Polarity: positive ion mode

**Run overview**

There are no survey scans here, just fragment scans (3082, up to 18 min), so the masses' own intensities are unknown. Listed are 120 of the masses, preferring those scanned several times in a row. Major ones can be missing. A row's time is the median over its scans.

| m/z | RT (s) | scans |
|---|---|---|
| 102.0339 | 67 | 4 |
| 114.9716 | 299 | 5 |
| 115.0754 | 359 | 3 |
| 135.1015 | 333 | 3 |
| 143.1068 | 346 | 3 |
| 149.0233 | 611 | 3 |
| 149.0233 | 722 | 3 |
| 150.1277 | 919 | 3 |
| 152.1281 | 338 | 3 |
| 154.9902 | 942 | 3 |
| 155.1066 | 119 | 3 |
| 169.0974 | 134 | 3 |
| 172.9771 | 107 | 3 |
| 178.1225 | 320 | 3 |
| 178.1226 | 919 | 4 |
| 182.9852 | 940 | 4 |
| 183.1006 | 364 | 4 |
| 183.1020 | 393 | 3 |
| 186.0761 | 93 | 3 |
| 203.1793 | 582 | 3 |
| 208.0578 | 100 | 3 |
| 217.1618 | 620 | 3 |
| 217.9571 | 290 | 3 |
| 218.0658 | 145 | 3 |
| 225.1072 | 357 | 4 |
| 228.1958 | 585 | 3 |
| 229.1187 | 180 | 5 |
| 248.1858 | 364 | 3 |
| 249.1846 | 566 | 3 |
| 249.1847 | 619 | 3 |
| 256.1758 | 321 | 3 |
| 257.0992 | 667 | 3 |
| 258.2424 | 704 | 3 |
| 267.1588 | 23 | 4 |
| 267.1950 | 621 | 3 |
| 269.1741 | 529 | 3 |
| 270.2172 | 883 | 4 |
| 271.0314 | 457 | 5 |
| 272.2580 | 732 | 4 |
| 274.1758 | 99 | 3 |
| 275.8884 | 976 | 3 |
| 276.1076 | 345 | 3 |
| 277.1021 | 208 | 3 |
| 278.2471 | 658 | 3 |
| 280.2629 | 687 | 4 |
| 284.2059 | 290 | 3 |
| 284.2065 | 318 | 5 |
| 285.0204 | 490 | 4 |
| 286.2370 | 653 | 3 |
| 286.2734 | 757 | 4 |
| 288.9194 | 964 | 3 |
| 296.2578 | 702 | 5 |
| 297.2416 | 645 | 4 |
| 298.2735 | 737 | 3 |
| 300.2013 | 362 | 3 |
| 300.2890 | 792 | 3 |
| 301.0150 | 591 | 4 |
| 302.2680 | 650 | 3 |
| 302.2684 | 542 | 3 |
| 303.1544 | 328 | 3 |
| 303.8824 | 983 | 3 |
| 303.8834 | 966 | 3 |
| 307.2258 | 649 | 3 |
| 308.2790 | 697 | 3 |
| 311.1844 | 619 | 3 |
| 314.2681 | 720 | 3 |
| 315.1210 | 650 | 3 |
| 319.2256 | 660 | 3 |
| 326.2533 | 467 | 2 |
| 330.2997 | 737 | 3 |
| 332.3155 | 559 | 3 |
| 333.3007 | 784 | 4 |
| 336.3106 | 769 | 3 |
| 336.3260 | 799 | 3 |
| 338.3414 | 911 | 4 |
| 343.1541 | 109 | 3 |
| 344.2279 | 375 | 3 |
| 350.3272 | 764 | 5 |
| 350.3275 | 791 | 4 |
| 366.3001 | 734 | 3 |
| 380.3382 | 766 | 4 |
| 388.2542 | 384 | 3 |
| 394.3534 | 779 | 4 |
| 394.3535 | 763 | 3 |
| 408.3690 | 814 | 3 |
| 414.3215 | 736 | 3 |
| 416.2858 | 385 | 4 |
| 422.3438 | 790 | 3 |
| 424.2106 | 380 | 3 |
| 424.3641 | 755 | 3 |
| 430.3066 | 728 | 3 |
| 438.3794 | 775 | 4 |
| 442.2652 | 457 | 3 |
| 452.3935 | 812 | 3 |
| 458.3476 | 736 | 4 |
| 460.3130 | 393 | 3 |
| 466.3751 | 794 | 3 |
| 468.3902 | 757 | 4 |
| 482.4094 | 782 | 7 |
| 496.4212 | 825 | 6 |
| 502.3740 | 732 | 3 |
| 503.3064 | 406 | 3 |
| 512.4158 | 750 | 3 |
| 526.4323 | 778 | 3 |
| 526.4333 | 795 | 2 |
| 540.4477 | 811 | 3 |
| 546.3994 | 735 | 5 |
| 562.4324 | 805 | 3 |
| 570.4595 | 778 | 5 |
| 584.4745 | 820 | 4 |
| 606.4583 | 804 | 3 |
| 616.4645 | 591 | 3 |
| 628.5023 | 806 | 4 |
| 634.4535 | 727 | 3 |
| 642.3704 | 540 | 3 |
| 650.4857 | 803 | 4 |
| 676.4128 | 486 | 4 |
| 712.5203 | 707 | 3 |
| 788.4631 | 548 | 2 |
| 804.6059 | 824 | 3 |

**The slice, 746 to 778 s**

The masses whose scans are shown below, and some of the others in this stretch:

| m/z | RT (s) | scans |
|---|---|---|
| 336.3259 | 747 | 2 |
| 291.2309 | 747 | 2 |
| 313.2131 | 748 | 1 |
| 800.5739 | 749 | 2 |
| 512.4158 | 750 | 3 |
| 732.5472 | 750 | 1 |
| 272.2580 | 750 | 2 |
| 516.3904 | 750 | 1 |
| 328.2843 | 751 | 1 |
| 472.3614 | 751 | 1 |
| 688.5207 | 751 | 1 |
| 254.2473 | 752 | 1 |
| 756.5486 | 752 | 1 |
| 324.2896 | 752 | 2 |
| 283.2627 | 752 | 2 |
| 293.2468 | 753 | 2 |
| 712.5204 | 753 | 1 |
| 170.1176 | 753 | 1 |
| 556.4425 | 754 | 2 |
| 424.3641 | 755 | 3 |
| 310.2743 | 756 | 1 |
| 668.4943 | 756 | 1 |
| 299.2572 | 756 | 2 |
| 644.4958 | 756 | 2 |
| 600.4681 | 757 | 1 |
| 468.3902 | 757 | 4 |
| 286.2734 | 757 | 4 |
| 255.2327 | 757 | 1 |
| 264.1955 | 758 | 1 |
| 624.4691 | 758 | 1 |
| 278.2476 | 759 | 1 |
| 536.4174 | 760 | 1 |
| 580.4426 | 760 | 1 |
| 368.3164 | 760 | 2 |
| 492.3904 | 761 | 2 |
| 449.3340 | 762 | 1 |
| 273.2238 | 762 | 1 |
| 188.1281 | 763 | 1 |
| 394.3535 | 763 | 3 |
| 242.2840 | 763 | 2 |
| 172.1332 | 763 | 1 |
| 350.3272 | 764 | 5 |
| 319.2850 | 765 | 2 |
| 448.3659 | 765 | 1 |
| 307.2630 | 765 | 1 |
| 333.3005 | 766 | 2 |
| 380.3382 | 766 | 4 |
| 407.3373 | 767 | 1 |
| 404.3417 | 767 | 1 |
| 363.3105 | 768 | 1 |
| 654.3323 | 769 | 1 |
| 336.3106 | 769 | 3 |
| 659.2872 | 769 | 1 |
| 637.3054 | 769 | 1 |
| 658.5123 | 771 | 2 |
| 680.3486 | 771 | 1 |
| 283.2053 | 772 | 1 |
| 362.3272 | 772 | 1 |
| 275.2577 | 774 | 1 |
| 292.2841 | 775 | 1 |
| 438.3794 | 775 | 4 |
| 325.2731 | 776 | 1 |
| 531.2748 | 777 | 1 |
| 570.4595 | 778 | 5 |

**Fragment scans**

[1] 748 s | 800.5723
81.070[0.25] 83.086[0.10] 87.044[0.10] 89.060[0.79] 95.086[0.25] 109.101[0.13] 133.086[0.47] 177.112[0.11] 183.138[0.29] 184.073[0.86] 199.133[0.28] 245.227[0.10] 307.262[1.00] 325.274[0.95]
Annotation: Fragments with one fitting formula: 109.101 C8H13+, 95.086 C7H11+, 89.060 C4H9O2+, 87.044 C4H7O2+, 83.086 C6H11+, 81.070 C6H9+. Often a marker: 89.060 (polyethylene glycol unit); isomers are possible.

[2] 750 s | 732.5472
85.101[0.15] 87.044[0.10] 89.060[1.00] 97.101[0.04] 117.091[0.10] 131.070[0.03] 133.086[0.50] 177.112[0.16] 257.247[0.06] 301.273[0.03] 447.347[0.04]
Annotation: Tentatively CCCCCCCCCCCCOCCOCCOCCOCCOCCOCCOCCOCCOCCOCCOCCOCCO or a related isomer (C36H74O13, [M+NH4]+). Class: Organooxygen compounds.
Assigned peaks:
m/z 257.247 C16H33O2+
m/z 177.112 C8H17O4+
m/z 133.086 C6H13O3+
m/z 117.091 C6H13O2+
m/z 97.101 C7H13+
m/z 89.060 C4H9O2+
m/z 87.044 C4H7O2+
m/z 85.101 C6H13+

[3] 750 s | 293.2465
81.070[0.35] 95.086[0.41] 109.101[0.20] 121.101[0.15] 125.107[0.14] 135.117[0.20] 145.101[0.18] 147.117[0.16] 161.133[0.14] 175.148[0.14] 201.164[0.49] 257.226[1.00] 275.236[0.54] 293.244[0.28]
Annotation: Likely formula C19H32O2 ([M+H]+, ion C19H33O2+).
Assigned peaks:
m/z 275.236 C19H31O+
m/z 257.226 C19H29+
m/z 175.148 C13H19+
m/z 161.133 C12H17+
m/z 147.117 C11H15+
m/z 145.101 C11H13+
m/z 135.117 C10H15+
m/z 121.101 C9H13+
m/z 109.101 C8H13+
m/z 95.086 C7H11+
m/z 81.070 C6H9+

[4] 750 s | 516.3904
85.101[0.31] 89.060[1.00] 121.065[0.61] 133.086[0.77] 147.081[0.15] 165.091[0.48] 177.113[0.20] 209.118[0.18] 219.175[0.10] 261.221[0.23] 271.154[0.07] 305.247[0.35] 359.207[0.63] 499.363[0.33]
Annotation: Tentatively CCCCCCCCCCc1ccc(OCCOCCOCCOCCOCCOCCO)cc1 or a related isomer (C28H50O7, [M+NH4]+). Class: Benzene and substituted derivatives.
Assigned peaks:
m/z 499.363 C28H51O7+
m/z 359.207 C18H31O7+
m/z 271.154 C14H23O5+
m/z 261.221 C18H29O+
m/z 219.175 C15H23O+
m/z 209.118 C12H17O3+
m/z 165.091 C10H13O2+
m/z 147.081 C10H11O+
m/z 121.065 C8H9O+
m/z 85.101 C6H13+
Possible structures for C28H50O7 [M+NH4]+ (probability):
CCCCCCCCCCc1ccc(OCCOCCOCCOCCOCCOCCO)cc1 30%
CCCCCCCC(C)(C)c1ccc(OCCOCCOCCOCCOCCOCCO)cc1 (in silico) 3%
none of these 67%

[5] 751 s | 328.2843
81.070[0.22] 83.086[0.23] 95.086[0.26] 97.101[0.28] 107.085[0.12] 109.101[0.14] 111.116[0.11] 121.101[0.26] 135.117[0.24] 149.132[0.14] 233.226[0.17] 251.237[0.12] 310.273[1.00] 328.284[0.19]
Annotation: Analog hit: Avocadene 1-acetate | C=CCCCCCCCCCCCC(O)CC(O)COC(C)=O | [M+H]+ | delta -0.9840 | +HN -O. Ion C19H38NO3+, neutral C19H37NO3. The scaffold is a hypothesis.
Assigned peaks:
m/z 328.284 C19H38NO3+ precursor
m/z 310.273 C19H36NO2+
m/z 251.237 C17H31O+
m/z 233.226 C17H29+
m/z 149.132 C11H17+
m/z 135.117 C10H15+
m/z 121.101 C9H13+
m/z 111.116 C8H15+
m/z 109.101 C8H13+
m/z 107.085 C8H11+
m/z 97.101 C7H13+
m/z 95.086 C7H11+
m/z 83.086 C6H11+
m/z 81.070 C6H9+

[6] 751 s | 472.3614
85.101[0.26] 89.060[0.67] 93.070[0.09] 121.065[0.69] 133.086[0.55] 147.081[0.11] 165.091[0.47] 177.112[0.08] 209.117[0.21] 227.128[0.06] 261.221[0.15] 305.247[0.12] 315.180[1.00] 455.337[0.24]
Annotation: Likely formula C26H46O6 ([M+NH4]+, ion C26H50NO6+). Class: Benzene and substituted derivatives.
Assigned peaks:
m/z 455.337 C26H47O6+
m/z 315.180 C16H27O6+
m/z 227.128 C12H19O4+
m/z 209.117 C12H17O3+
m/z 165.091 C10H13O2+
m/z 147.081 C10H11O+
m/z 121.065 C8H9O+
m/z 93.070 C7H9+
m/z 85.101 C6H13+
Possible structures for C26H46O6 [M+NH4]+ (probability):
CCCCCCCC(C)(C)c1ccc(OCCOCCOCCOCCOCCO)cc1 (in silico) 7%
CCCCCCCCCCc1ccc(OCCOCCOCCOCCOCCO)cc1 (in silico) 6%
none of these 87%

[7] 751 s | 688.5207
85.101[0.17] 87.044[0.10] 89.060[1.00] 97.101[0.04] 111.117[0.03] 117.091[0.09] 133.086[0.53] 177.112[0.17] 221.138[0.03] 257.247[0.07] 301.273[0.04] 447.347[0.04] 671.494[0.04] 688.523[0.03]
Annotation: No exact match. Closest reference: Polidocanol, CCCCCCCCCCCCOCCOCCOCCOCCOCCOCCOCCOCCOCCO ([M+NH4]+ 600.4681), shifted by +88.0524 (+C4H8O2). Formula C34H70O12, [M+NH4]+. The scaffold is a hypothesis.
Assigned peaks:
m/z 688.523 C34H74NO12+ precursor
m/z 671.494 C34H71O12+
m/z 301.273 C18H37O3+
m/z 257.247 C16H33O2+
m/z 221.138 C10H21O5+
m/z 177.112 C8H17O4+
m/z 133.086 C6H13O3+
m/z 117.091 C6H13O2+
m/z 111.117 C8H15+
m/z 97.101 C7H13+
m/z 89.060 C4H9O2+
m/z 87.044 C4H7O2+
m/z 85.101 C6H13+

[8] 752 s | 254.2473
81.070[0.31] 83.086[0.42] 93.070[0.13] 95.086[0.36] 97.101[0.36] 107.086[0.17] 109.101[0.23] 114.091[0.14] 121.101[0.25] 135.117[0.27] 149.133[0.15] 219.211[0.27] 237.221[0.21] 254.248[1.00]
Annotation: Composition C16H32NO+; not identified further. Class: Fatty Acyls.
Assigned peaks:
m/z 254.248 C16H32NO+ precursor
m/z 237.221 C16H29O+
m/z 219.211 C16H27+
m/z 135.117 C10H15+
m/z 121.101 C9H13+
m/z 114.091 C6H12NO+
m/z 109.101 C8H13+
m/z 107.086 C8H11+
m/z 97.101 C7H13+
m/z 95.086 C7H11+
m/z 93.070 C7H9+
m/z 83.086 C6H11+
m/z 81.070 C6H9+

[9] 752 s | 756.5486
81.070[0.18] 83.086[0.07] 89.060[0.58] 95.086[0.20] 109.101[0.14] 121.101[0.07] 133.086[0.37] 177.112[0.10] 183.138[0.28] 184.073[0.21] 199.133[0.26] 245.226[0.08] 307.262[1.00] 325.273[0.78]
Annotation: Fragments with one fitting formula: 121.101 C9H13+, 109.101 C8H13+, 95.086 C7H11+, 89.060 C4H9O2+, 83.086 C6H11+, 81.070 C6H9+. Often a marker: 89.060 (polyethylene glycol unit); isomers are possible.

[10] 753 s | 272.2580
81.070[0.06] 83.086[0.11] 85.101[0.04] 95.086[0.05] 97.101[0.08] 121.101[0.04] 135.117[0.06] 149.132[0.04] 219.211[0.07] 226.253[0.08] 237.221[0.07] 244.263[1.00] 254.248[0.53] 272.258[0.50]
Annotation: Likely formula C16H33NO2 ([M+H]+, ion C16H34NO2+).
Assigned peaks:
m/z 272.258 C16H34NO2+ precursor
m/z 254.248 C16H32NO+
m/z 244.263 C15H34NO+
m/z 237.221 C16H29O+
m/z 226.253 C15H32N+
m/z 219.211 C16H27+
m/z 149.132 C11H17+
m/z 135.117 C10H15+
m/z 121.101 C9H13+
m/z 97.101 C7H13+
m/z 95.086 C7H11+
m/z 83.086 C6H11+
m/z 81.070 C6H9+

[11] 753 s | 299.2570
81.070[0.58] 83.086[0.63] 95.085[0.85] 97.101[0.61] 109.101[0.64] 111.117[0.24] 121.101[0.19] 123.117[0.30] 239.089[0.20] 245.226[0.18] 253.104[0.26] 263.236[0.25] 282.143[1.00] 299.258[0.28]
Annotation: Ion formula probably C18H35O3+.
Assigned peaks:
m/z 299.258 C18H35O3+ precursor
m/z 263.236 C18H31O+
m/z 245.226 C18H29+
m/z 123.117 C9H15+
m/z 121.101 C9H13+
m/z 111.117 C8H15+
m/z 109.101 C8H13+
m/z 97.101 C7H13+
m/z 95.085 C7H11+
m/z 83.086 C6H11+
m/z 81.070 C6H9+

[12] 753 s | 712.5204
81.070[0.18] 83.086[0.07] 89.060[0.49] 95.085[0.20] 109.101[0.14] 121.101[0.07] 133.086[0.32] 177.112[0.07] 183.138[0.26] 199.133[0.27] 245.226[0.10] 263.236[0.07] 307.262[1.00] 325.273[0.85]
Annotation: Likely formula C36H70O12 ([M+NH4]+, ion C36H74NO12+).
Assigned peaks:
m/z 325.273 C20H37O3+
m/z 307.262 C20H35O2+
m/z 263.236 C18H31O+
m/z 245.226 C18H29+
m/z 199.133 C11H19O3+
m/z 183.138 C11H19O2+
m/z 177.112 C8H17O4+
m/z 133.086 C6H13O3+
m/z 121.101 C9H13+
m/z 109.101 C8H13+
m/z 95.085 C7H11+
m/z 89.060 C4H9O2+
m/z 83.086 C6H11+
m/z 81.070 C6H9+

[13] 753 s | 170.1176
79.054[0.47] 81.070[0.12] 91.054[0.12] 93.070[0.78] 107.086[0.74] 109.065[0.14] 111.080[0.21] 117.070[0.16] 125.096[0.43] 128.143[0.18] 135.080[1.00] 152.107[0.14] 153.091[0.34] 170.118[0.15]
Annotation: Composition C9H16NO2+; not identified further.
Assigned peaks:
m/z 170.118 C9H16NO2+ precursor
m/z 153.091 C9H13O2+
m/z 152.107 C9H14NO+
m/z 135.080 C9H11O+
m/z 125.096 C8H13O+
m/z 117.070 C9H9+
m/z 111.080 C7H11O+
m/z 109.065 C7H9O+
m/z 107.086 C8H11+
m/z 93.070 C7H9+
m/z 91.054 C7H7+
m/z 81.070 C6H9+
m/z 79.054 C6H7+

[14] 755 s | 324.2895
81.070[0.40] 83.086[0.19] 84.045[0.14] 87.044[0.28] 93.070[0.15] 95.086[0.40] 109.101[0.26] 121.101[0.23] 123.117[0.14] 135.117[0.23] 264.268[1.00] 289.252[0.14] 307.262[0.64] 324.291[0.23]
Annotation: Tentatively the lipid Cer 20:1;O2 (C20H39NO3, [M+H-H2O]+).
Assigned peaks:
m/z 324.291 C20H38NO2+ precursor
m/z 307.262 C20H35O2+
m/z 289.252 C20H33O+
m/z 264.268 C18H34N+
m/z 135.117 C10H15+
m/z 123.117 C9H15+
m/z 121.101 C9H13+
m/z 109.101 C8H13+
m/z 95.086 C7H11+
m/z 93.070 C7H9+
m/z 87.044 C4H7O2+
m/z 84.045 C4H6NO+
m/z 83.086 C6H11+
m/z 81.070 C6H9+

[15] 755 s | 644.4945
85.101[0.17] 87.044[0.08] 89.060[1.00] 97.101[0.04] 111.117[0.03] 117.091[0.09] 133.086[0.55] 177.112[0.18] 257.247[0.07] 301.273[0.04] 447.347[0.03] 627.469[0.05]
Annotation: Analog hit: Polidocanol | CCCCCCCCCCCCOCCOCCOCCOCCOCCOCCOCCOCCOCCO | [M+NH4]+ | delta +44.0262 | +C2H4O. Likely C32H66O11, observed as [M+NH4]+. The scaffold is a hypothesis.
Assigned peaks:
m/z 627.469 C32H67O11+
m/z 301.273 C18H37O3+
m/z 257.247 C16H33O2+
m/z 177.112 C8H17O4+
m/z 133.086 C6H13O3+
m/z 117.091 C6H13O2+
m/z 111.117 C8H15+
m/z 97.101 C7H13+
m/z 89.060 C4H9O2+
m/z 87.044 C4H7O2+
m/z 85.101 C6H13+

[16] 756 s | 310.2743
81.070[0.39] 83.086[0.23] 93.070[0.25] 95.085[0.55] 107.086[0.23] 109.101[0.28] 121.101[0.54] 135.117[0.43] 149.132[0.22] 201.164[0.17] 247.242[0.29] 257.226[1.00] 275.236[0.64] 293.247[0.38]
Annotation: Elutes with scan 3, and the two masses fit one molecule, C19H32O2, as [M+H]+ there and [M+NH4]+ here. So this ion is probably C19H36NO2+.
Assigned peaks:
m/z 293.247 C19H33O2+
m/z 275.236 C19H31O+
m/z 257.226 C19H29+
m/z 247.242 C18H31+
m/z 149.132 C11H17+
m/z 135.117 C10H15+
m/z 121.101 C9H13+
m/z 109.101 C8H13+
m/z 107.086 C8H11+
m/z 95.085 C7H11+
m/z 93.070 C7H9+
m/z 83.086 C6H11+
m/z 81.070 C6H9+

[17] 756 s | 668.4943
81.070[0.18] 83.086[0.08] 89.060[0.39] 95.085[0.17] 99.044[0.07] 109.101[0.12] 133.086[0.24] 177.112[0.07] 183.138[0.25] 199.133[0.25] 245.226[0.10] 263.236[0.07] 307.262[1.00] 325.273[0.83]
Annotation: Likely formula C34H66O11 ([M+NH4]+, ion C34H70NO11+).
Assigned peaks:
m/z 325.273 C20H37O3+
m/z 307.262 C20H35O2+
m/z 263.236 C18H31O+
m/z 245.226 C18H29+
m/z 199.133 C11H19O3+
m/z 183.138 C11H19O2+
m/z 177.112 C8H17O4+
m/z 133.086 C6H13O3+
m/z 109.101 C8H13+
m/z 99.044 C5H7O2+
m/z 95.085 C7H11+
m/z 89.060 C4H9O2+
m/z 83.086 C6H11+
m/z 81.070 C6H9+
Possible structures for C34H66O11 [M+NH4]+ (probability):
CCCCCCC(O)CC=CCCCCCCCC(=O)OCCOCCOCCOCCOCCOCCOCCOCCO (in silico) 13%
none of these 87%

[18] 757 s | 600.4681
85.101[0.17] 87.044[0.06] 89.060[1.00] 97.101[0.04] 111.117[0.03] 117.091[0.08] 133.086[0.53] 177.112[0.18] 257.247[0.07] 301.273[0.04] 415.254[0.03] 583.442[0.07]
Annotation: Tentatively CCCCCCCCCCOCC(C)OCC(C)OCCOCCOCCOCCOCCOCCOCCO or a related isomer (C30H62O10, [M+NH4]+). Class: Organooxygen compounds.
Assigned peaks:
m/z 583.442 C30H63O10+
m/z 301.273 C18H37O3+
m/z 257.247 C16H33O2+
m/z 177.112 C8H17O4+
m/z 133.086 C6H13O3+
m/z 117.091 C6H13O2+
m/z 97.101 C7H13+
m/z 89.060 C4H9O2+
m/z 87.044 C4H7O2+
m/z 85.101 C6H13+

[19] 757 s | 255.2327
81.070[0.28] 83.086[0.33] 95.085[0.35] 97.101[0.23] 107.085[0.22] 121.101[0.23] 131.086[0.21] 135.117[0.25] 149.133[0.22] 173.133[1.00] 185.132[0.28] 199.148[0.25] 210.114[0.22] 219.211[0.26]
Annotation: Composition C16H31O2+; not identified further.
Assigned peaks:
m/z 219.211 C16H27+
m/z 135.117 C10H15+
m/z 121.101 C9H13+
m/z 107.085 C8H11+
m/z 97.101 C7H13+
m/z 95.085 C7H11+
m/z 83.086 C6H11+
m/z 81.070 C6H9+

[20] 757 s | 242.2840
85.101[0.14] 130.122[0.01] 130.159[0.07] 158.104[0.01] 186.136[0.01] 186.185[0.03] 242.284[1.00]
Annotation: Composition C16H36N+; not identified further. Class: Organonitrogen compounds.
Assigned peaks:
m/z 242.284 C16H36N+ precursor
m/z 130.159 C8H20N+
m/z 85.101 C6H13+

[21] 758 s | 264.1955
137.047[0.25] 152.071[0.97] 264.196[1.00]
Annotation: Likely formula C16H25NO2 ([M+H]+, ion C16H26NO2+). Class: Benzene and substituted derivatives.
Assigned peaks:
m/z 264.196 C16H26NO2+ precursor
m/z 152.071 C8H10NO2+
m/z 137.047 C7H7NO2+•

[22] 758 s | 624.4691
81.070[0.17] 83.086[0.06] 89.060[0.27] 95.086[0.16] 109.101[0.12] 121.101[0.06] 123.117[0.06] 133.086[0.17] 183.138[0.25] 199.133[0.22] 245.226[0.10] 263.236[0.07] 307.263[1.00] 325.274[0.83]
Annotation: Likely formula C32H62O10 ([M+NH4]+, ion C32H66NO10+).
Assigned peaks:
m/z 325.274 C20H37O3+
m/z 307.263 C20H35O2+
m/z 263.236 C18H31O+
m/z 245.226 C18H29+
m/z 199.133 C11H19O3+
m/z 183.138 C11H19O2+
m/z 133.086 C6H13O3+
m/z 123.117 C9H15+
m/z 121.101 C9H13+
m/z 109.101 C8H13+
m/z 95.086 C7H11+
m/z 89.060 C4H9O2+
m/z 83.086 C6H11+
m/z 81.070 C6H9+
Possible structures for C32H62O10 [M+NH4]+ (probability):
CCCCCCC(O)CC=CCCCCCCCC(=O)OCCOCCOCCOCCOCCOCCOCCO (in silico) 10%
none of these 90%

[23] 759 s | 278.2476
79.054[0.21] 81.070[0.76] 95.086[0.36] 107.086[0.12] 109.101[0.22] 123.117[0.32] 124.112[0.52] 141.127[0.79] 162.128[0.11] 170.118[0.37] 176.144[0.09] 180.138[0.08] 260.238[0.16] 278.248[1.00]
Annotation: Likely formula C18H31NO ([M+H]+, ion C18H32NO+).
Assigned peaks:
m/z 278.248 C18H32NO+ precursor
m/z 260.238 C18H30N+
m/z 180.138 C11H18NO+
m/z 176.144 C12H18N+
m/z 162.128 C11H16N+
m/z 141.127 C9H17O+
m/z 124.112 C8H14N+
m/z 123.117 C9H15+
m/z 109.101 C8H13+
m/z 107.086 C8H11+
m/z 95.086 C7H11+
m/z 81.070 C6H9+
m/z 79.054 C6H7+

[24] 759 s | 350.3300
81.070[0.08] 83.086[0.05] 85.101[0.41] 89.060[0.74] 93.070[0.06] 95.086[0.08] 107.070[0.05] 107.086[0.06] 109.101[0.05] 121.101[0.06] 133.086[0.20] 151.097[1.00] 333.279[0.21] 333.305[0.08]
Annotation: Fragments with one fitting formula: 133.086 C6H13O3+, 121.101 C9H13+, 109.101 C8H13+, 107.086 C8H11+, 107.070 C4H11O3+, 95.086 C7H11+, 93.070 C7H9+, 89.060 C4H9O2+, 85.101 C6H13+, 81.070 C6H9+. Often a marker: 133.086 (polyethylene glycol unit), 89.060 (polyethylene glycol unit); isomers are possible.

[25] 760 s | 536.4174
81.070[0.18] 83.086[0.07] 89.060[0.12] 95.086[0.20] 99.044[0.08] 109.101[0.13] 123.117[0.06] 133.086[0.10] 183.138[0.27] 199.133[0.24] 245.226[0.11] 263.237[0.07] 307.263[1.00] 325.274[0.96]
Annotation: Ion formula probably C28H58NO8+. Some main peaks are unassigned, so the spectrum may be mixed.

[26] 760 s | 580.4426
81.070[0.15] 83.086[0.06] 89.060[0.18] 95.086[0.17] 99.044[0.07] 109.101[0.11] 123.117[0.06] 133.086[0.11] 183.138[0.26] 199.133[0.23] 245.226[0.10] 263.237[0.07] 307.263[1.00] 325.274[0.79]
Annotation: Likely formula C30H58O9 ([M+NH4]+, ion C30H62NO9+).
Assigned peaks:
m/z 307.263 C20H35O2+
m/z 263.237 C18H31O+
m/z 245.226 C18H29+
m/z 199.133 C11H19O3+
m/z 183.138 C11H19O2+
m/z 133.086 C6H13O3+
m/z 123.117 C9H15+
m/z 109.101 C8H13+
m/z 99.044 C5H7O2+
m/z 95.086 C7H11+
m/z 89.060 C4H9O2+
m/z 83.086 C6H11+
m/z 81.070 C6H9+
Possible structures for C30H58O9 [M+NH4]+ (probability):
CCCCCCC(O)CC=CCCCCCCCC(=O)OCCOCCOCCOCCOCCOCCO (in silico) 9%
CCCCCCCCC1OC1CCCCCCCC(=O)OCCOCCOCCOCCOCCOCCO (in silico) 3%
none of these 88%

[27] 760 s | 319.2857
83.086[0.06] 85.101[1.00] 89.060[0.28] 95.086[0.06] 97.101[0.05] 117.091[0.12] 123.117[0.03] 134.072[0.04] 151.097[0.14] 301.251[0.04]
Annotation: Likely formula C18H38O4 ([M+H]+, ion C18H39O4+). Class: Organooxygen compounds.
Assigned peaks:
m/z 151.097 C6H15O4+
m/z 117.091 C6H13O2+
m/z 97.101 C7H13+
m/z 95.086 C7H11+
m/z 85.101 C6H13+
m/z 83.086 C6H11+
Possible structures for C18H38O4 [M+H]+ (probability):
Triethylene Glycol Monododecyl Ether, CCCCCCCCCCCCOCCOCCOCCO 18%
2-[2-[2-(3-methylundecoxy)ethoxy]ethoxy]ethanol, CCCCCCCCC(C)CCOCCOCCOCCO 4%
none of these 78%

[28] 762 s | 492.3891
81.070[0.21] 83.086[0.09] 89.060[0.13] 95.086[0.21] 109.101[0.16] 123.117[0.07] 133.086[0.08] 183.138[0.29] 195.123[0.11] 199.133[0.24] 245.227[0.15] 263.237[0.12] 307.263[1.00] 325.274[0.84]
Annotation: Ion formula probably C26H54NO7+. This spectrum alone may not be enough to confirm it. Some main peaks are unassigned, so the spectrum may be mixed.

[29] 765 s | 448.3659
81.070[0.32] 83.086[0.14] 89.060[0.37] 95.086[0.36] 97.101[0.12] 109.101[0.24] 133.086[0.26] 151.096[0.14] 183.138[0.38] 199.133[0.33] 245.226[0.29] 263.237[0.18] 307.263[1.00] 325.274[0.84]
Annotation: Fragments with one fitting formula: 133.086 C6H13O3+, 109.101 C8H13+, 97.101 C7H13+, 95.086 C7H11+, 89.060 C4H9O2+, 83.086 C6H11+, 81.070 C6H9+. Often a marker: 133.086 (polyethylene glycol unit), 89.060 (polyethylene glycol unit); isomers are possible.

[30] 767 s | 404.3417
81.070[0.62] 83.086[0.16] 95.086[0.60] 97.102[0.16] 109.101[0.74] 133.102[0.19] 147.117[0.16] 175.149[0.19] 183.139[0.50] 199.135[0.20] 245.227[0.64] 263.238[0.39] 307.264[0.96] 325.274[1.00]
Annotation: Fragments with one fitting formula: 147.117 C11H15+, 133.102 C10H13+, 109.101 C8H13+, 97.102 C7H13+, 95.086 C7H11+, 83.086 C6H11+, 81.070 C6H9+.

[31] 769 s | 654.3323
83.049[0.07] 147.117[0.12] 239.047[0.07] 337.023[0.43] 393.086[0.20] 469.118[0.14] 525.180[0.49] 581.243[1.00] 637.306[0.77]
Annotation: [M+NH4]+ of C33H50O8P2; best candidate, uncertain: CC(C)(C)c1ccc(OP2(=O)OCC3(CO2)COP(=O)(Oc2ccc(C(C)(C)C)cc2C(C)(C)C)OC3)c(C(C)(C)C)c1. Class: Organic phosphoric acids and derivatives.
Assigned peaks:
m/z 637.306 C33H51O8P2+
m/z 581.243 C29H43O8P2+
m/z 525.180 C25H35O8P2+
m/z 469.118 C21H27O8P2+
m/z 393.086 C15H23O8P2+
m/z 337.023 C11H15O8P2+
m/z 239.047 C11H12O4P+
m/z 147.117 C11H15+
m/z 83.049 C5H7O+
Possible structures for C33H50O8P2 [M+NH4]+ (probability):
CC(C)(C)c1ccc(OP2(=O)OCC3(CO2)COP(=O)(Oc2ccc(C(C)(C)C)cc2C(C)(C)C)OC3)c(C(C)(C)C)c1 66%
none of these 34%

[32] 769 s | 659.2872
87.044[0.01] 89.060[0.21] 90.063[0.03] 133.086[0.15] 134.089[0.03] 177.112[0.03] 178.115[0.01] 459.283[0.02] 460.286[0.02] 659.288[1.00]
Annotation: Comes out with scan 31, and the two masses fit one molecule, C33H50O8P2, as [M+NH4]+ there and [M+Na]+ here. [M+Na]+ of C33H50O8P2; best candidate, uncertain: CC(C)(C)c1ccc(OP2(=O)OCC3(CO2)COP(=O)(Oc2ccc(C(C)(C)C)cc2C(C)(C)C)OC3)c(C(C)(C)C)c1. Another ion of the same compound would help confirm this.

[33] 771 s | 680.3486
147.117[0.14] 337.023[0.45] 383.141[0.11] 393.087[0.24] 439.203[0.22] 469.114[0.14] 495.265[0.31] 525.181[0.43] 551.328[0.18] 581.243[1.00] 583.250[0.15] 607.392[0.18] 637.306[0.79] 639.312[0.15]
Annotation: Fragments with one fitting formula: 147.117 C11H15+.

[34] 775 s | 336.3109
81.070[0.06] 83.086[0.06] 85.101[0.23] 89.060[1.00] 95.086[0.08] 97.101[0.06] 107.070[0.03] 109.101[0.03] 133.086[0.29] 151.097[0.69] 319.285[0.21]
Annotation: This mass peaks at the same time as that of scan 27, and the two masses fit one molecule, C18H38O4, as [M+H]+ there and [M+NH4]+ here. [M+NH4]+ of C18H38O4; probably Triethylene Glycol Monododecyl Ether, CCCCCCCCCCCCOCCOCCOCCO or a near isomer. Class: Organooxygen compounds.
Assigned peaks:
m/z 319.285 C18H39O4+
m/z 151.097 C6H15O4+
m/z 97.101 C7H13+
m/z 95.086 C7H11+
m/z 85.101 C6H13+
m/z 83.086 C6H11+
m/z 81.070 C6H9+

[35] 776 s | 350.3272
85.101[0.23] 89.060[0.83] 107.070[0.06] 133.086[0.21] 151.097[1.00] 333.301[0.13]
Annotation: Tentatively 2-[2-(2-tridecoxyethoxy)ethoxy]ethanol, CCCCCCCCCCCCCOCCOCCOCCO or a related isomer (C19H40O4, [M+NH4]+). Class: Organooxygen compounds.
Assigned peaks:
m/z 333.301 C19H41O4+
m/z 151.097 C6H15O4+
m/z 107.070 C4H11O3+
m/z 85.101 C6H13+

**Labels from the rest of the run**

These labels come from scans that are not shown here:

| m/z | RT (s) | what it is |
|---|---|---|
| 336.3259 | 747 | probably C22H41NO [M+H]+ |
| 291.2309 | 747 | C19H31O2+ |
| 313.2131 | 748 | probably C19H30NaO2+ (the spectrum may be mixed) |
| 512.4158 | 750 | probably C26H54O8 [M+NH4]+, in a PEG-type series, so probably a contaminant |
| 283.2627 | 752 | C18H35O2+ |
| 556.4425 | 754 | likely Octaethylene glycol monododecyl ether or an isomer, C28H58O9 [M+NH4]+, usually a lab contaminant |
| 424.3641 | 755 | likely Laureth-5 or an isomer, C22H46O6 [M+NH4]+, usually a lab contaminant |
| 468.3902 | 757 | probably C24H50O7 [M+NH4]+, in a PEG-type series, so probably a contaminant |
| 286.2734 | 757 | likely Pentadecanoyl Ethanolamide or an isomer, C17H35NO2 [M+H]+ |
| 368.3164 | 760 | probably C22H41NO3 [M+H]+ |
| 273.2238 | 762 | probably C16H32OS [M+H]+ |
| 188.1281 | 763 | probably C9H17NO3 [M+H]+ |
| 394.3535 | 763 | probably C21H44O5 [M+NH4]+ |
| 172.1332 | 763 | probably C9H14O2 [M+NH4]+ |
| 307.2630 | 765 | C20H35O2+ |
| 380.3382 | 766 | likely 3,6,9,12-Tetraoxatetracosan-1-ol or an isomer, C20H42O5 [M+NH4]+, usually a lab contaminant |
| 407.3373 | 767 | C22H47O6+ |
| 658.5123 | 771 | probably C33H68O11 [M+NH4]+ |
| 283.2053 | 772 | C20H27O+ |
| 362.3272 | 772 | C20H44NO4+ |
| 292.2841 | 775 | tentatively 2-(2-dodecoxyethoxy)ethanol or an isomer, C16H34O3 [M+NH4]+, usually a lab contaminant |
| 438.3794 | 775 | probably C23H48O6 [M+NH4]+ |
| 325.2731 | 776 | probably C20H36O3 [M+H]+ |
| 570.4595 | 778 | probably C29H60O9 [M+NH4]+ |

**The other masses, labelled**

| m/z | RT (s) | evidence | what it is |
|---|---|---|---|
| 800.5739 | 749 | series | probably a PEG-type polymer or detergent, in a series with steps of C2H4O |
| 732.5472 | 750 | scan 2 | tentatively CCCCCCCCCCCCOCCOCCOCCOCCOCCOCCOCCOCCOCCOCCOCCOCCO or an isomer, C36H74O13 [M+NH4]+, usually a lab contaminant |
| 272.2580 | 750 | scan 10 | probably C16H33NO2 [M+H]+ |
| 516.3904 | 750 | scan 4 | tentatively CCCCCCCCCCc1ccc(OCCOCCOCCOCCOCCOCCO)cc1 or an isomer, C28H50O7 [M+NH4]+, usually a lab contaminant |
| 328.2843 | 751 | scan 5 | probably C19H37NO3 [M+H]+ |
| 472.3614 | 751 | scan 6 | probably C26H46O6 [M+NH4]+ |
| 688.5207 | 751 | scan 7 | probably C34H70O12 [M+NH4]+, in a PEG-type series, so probably a contaminant |
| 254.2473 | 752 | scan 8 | C16H32NO+ |
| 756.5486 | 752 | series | probably a PEG-type polymer or detergent, in a series with steps of C2H4O |
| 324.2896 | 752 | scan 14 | tentatively Cer 20:1;O2, C20H39NO3 [M+H-H2O]+ |
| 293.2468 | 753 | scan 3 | probably C19H32O2 [M+H]+ |
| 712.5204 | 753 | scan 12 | probably C36H70O12 [M+NH4]+, in a PEG-type series, so probably a contaminant |
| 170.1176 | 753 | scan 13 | C9H16NO2+ |
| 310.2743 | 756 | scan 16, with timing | probably [M+NH4]+ of the molecule that gives 293.2468 (C19H32O2) |
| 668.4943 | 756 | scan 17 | probably C34H66O11 [M+NH4]+, in a PEG-type series, so probably a contaminant |
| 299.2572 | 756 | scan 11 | tentatively C18H35O3+ |
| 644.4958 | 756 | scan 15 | probably C32H66O11 [M+NH4]+, in a PEG-type series, so probably a contaminant |
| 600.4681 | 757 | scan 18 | tentatively CCCCCCCCCCOCC(C)OCC(C)OCCOCCOCCOCCOCCOCCOCCO or an isomer, C30H62O10 [M+NH4]+, usually a lab contaminant |
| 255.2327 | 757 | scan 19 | C16H31O2+ |
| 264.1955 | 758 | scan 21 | probably C16H25NO2 [M+H]+ |
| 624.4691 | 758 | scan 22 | probably C32H62O10 [M+NH4]+, in a PEG-type series, so probably a contaminant |
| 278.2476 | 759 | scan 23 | probably C18H31NO [M+H]+ |
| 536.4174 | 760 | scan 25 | tentatively C28H58NO8+ (the spectrum may be mixed), in a PEG-type series, so probably a contaminant |
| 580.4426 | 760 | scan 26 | probably C30H58O9 [M+NH4]+, in a PEG-type series, so probably a contaminant |
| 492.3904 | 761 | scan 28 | tentatively C26H54NO7+ (the spectrum may be mixed), in a PEG-type series, so probably a contaminant |
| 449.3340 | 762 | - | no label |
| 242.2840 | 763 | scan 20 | C16H36N+ |
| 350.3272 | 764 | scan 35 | tentatively 2-[2-(2-tridecoxyethoxy)ethoxy]ethanol or an isomer, C19H40O4 [M+NH4]+, usually a lab contaminant |
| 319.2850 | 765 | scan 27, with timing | probably [M+H]+ of the molecule that gives 336.3106 (likely Triethylene Glycol Monododecyl Ether or an isomer), usually a lab contaminant |
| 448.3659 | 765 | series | probably a PEG-type polymer or detergent, in a series with steps of C2H4O |
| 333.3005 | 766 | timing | probably [M+H]+ of the molecule that gives 350.3272 (tentatively 2-[2-(2-tridecoxyethoxy)ethoxy]ethanol or an isomer), usually a lab contaminant |
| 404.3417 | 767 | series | probably a PEG-type polymer or detergent, in a series with steps of C2H4O |
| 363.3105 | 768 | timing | probably [M+H]+ of the molecule that gives 380.3382 (likely 3,6,9,12-Tetraoxatetracosan-1-ol or an isomer), usually a lab contaminant |
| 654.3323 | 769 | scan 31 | tentatively CC(C)(C)c1ccc(OP2(=O)OCC3(CO2)COP(=O)(Oc2ccc(C(C)(C)C)cc2C(C)(C)C)OC3)c(C(C)(C)C)c1, C33H50O8P2 [M+NH4]+, usually a lab contaminant |
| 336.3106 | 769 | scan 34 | likely Triethylene Glycol Monododecyl Ether or an isomer, C18H38O4 [M+NH4]+, usually a lab contaminant |
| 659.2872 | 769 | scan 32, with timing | probably [M+Na]+ of the molecule that gives 654.3323 (C33H50O8P2), usually a lab contaminant |
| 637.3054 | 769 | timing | probably [M+H]+ of the molecule that gives 654.3323 (C33H50O8P2), usually a lab contaminant |
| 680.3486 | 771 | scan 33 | no label |
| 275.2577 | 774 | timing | probably [M+H]+ of the molecule that gives 292.2841 (tentatively 2-(2-dodecoxyethoxy)ethanol or an isomer), usually a lab contaminant |
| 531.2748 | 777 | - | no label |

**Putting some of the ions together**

- At 753 s, 2 masses probably come from one molecule, C19H32O2: 293.2468 [M+H]+ and 310.2743 [M+NH4]+.
- At 764 s, 2 masses probably come from one molecule, tentatively 2-[2-(2-tridecoxyethoxy)ethoxy]ethanol or an isomer (C19H40O4), usually a lab contaminant: 350.3272 [M+NH4]+ and 333.3005 [M+H]+.
- At 766 s, 2 masses probably come from one molecule, likely 3,6,9,12-Tetraoxatetracosan-1-ol or an isomer (C20H42O5), usually a lab contaminant: 380.3382 [M+NH4]+ and 363.3105 [M+H]+.
- At 769 s, 3 masses probably come from one molecule, tentatively CC(C)(C)c1ccc(OP2(=O)OCC3(CO2)COP(=O)(Oc2ccc(C(C)(C)C)cc2C(C)(C)C)OC3)c(C(C)(C)C)c1 (C33H50O8P2), usually a lab contaminant: 654.3323 [M+NH4]+, 637.3054 [M+H]+ and 659.2872 [M+Na]+.
- At 769 s, 2 masses probably come from one molecule, likely Triethylene Glycol Monododecyl Ether or an isomer (C18H38O4), usually a lab contaminant: 336.3106 [M+NH4]+ and 319.2850 [M+H]+.
- At 775 s, 2 masses probably come from one molecule, tentatively 2-(2-dodecoxyethoxy)ethanol or an isomer (C16H34O3), usually a lab contaminant: 292.2841 [M+NH4]+ and 275.2577 [M+H]+.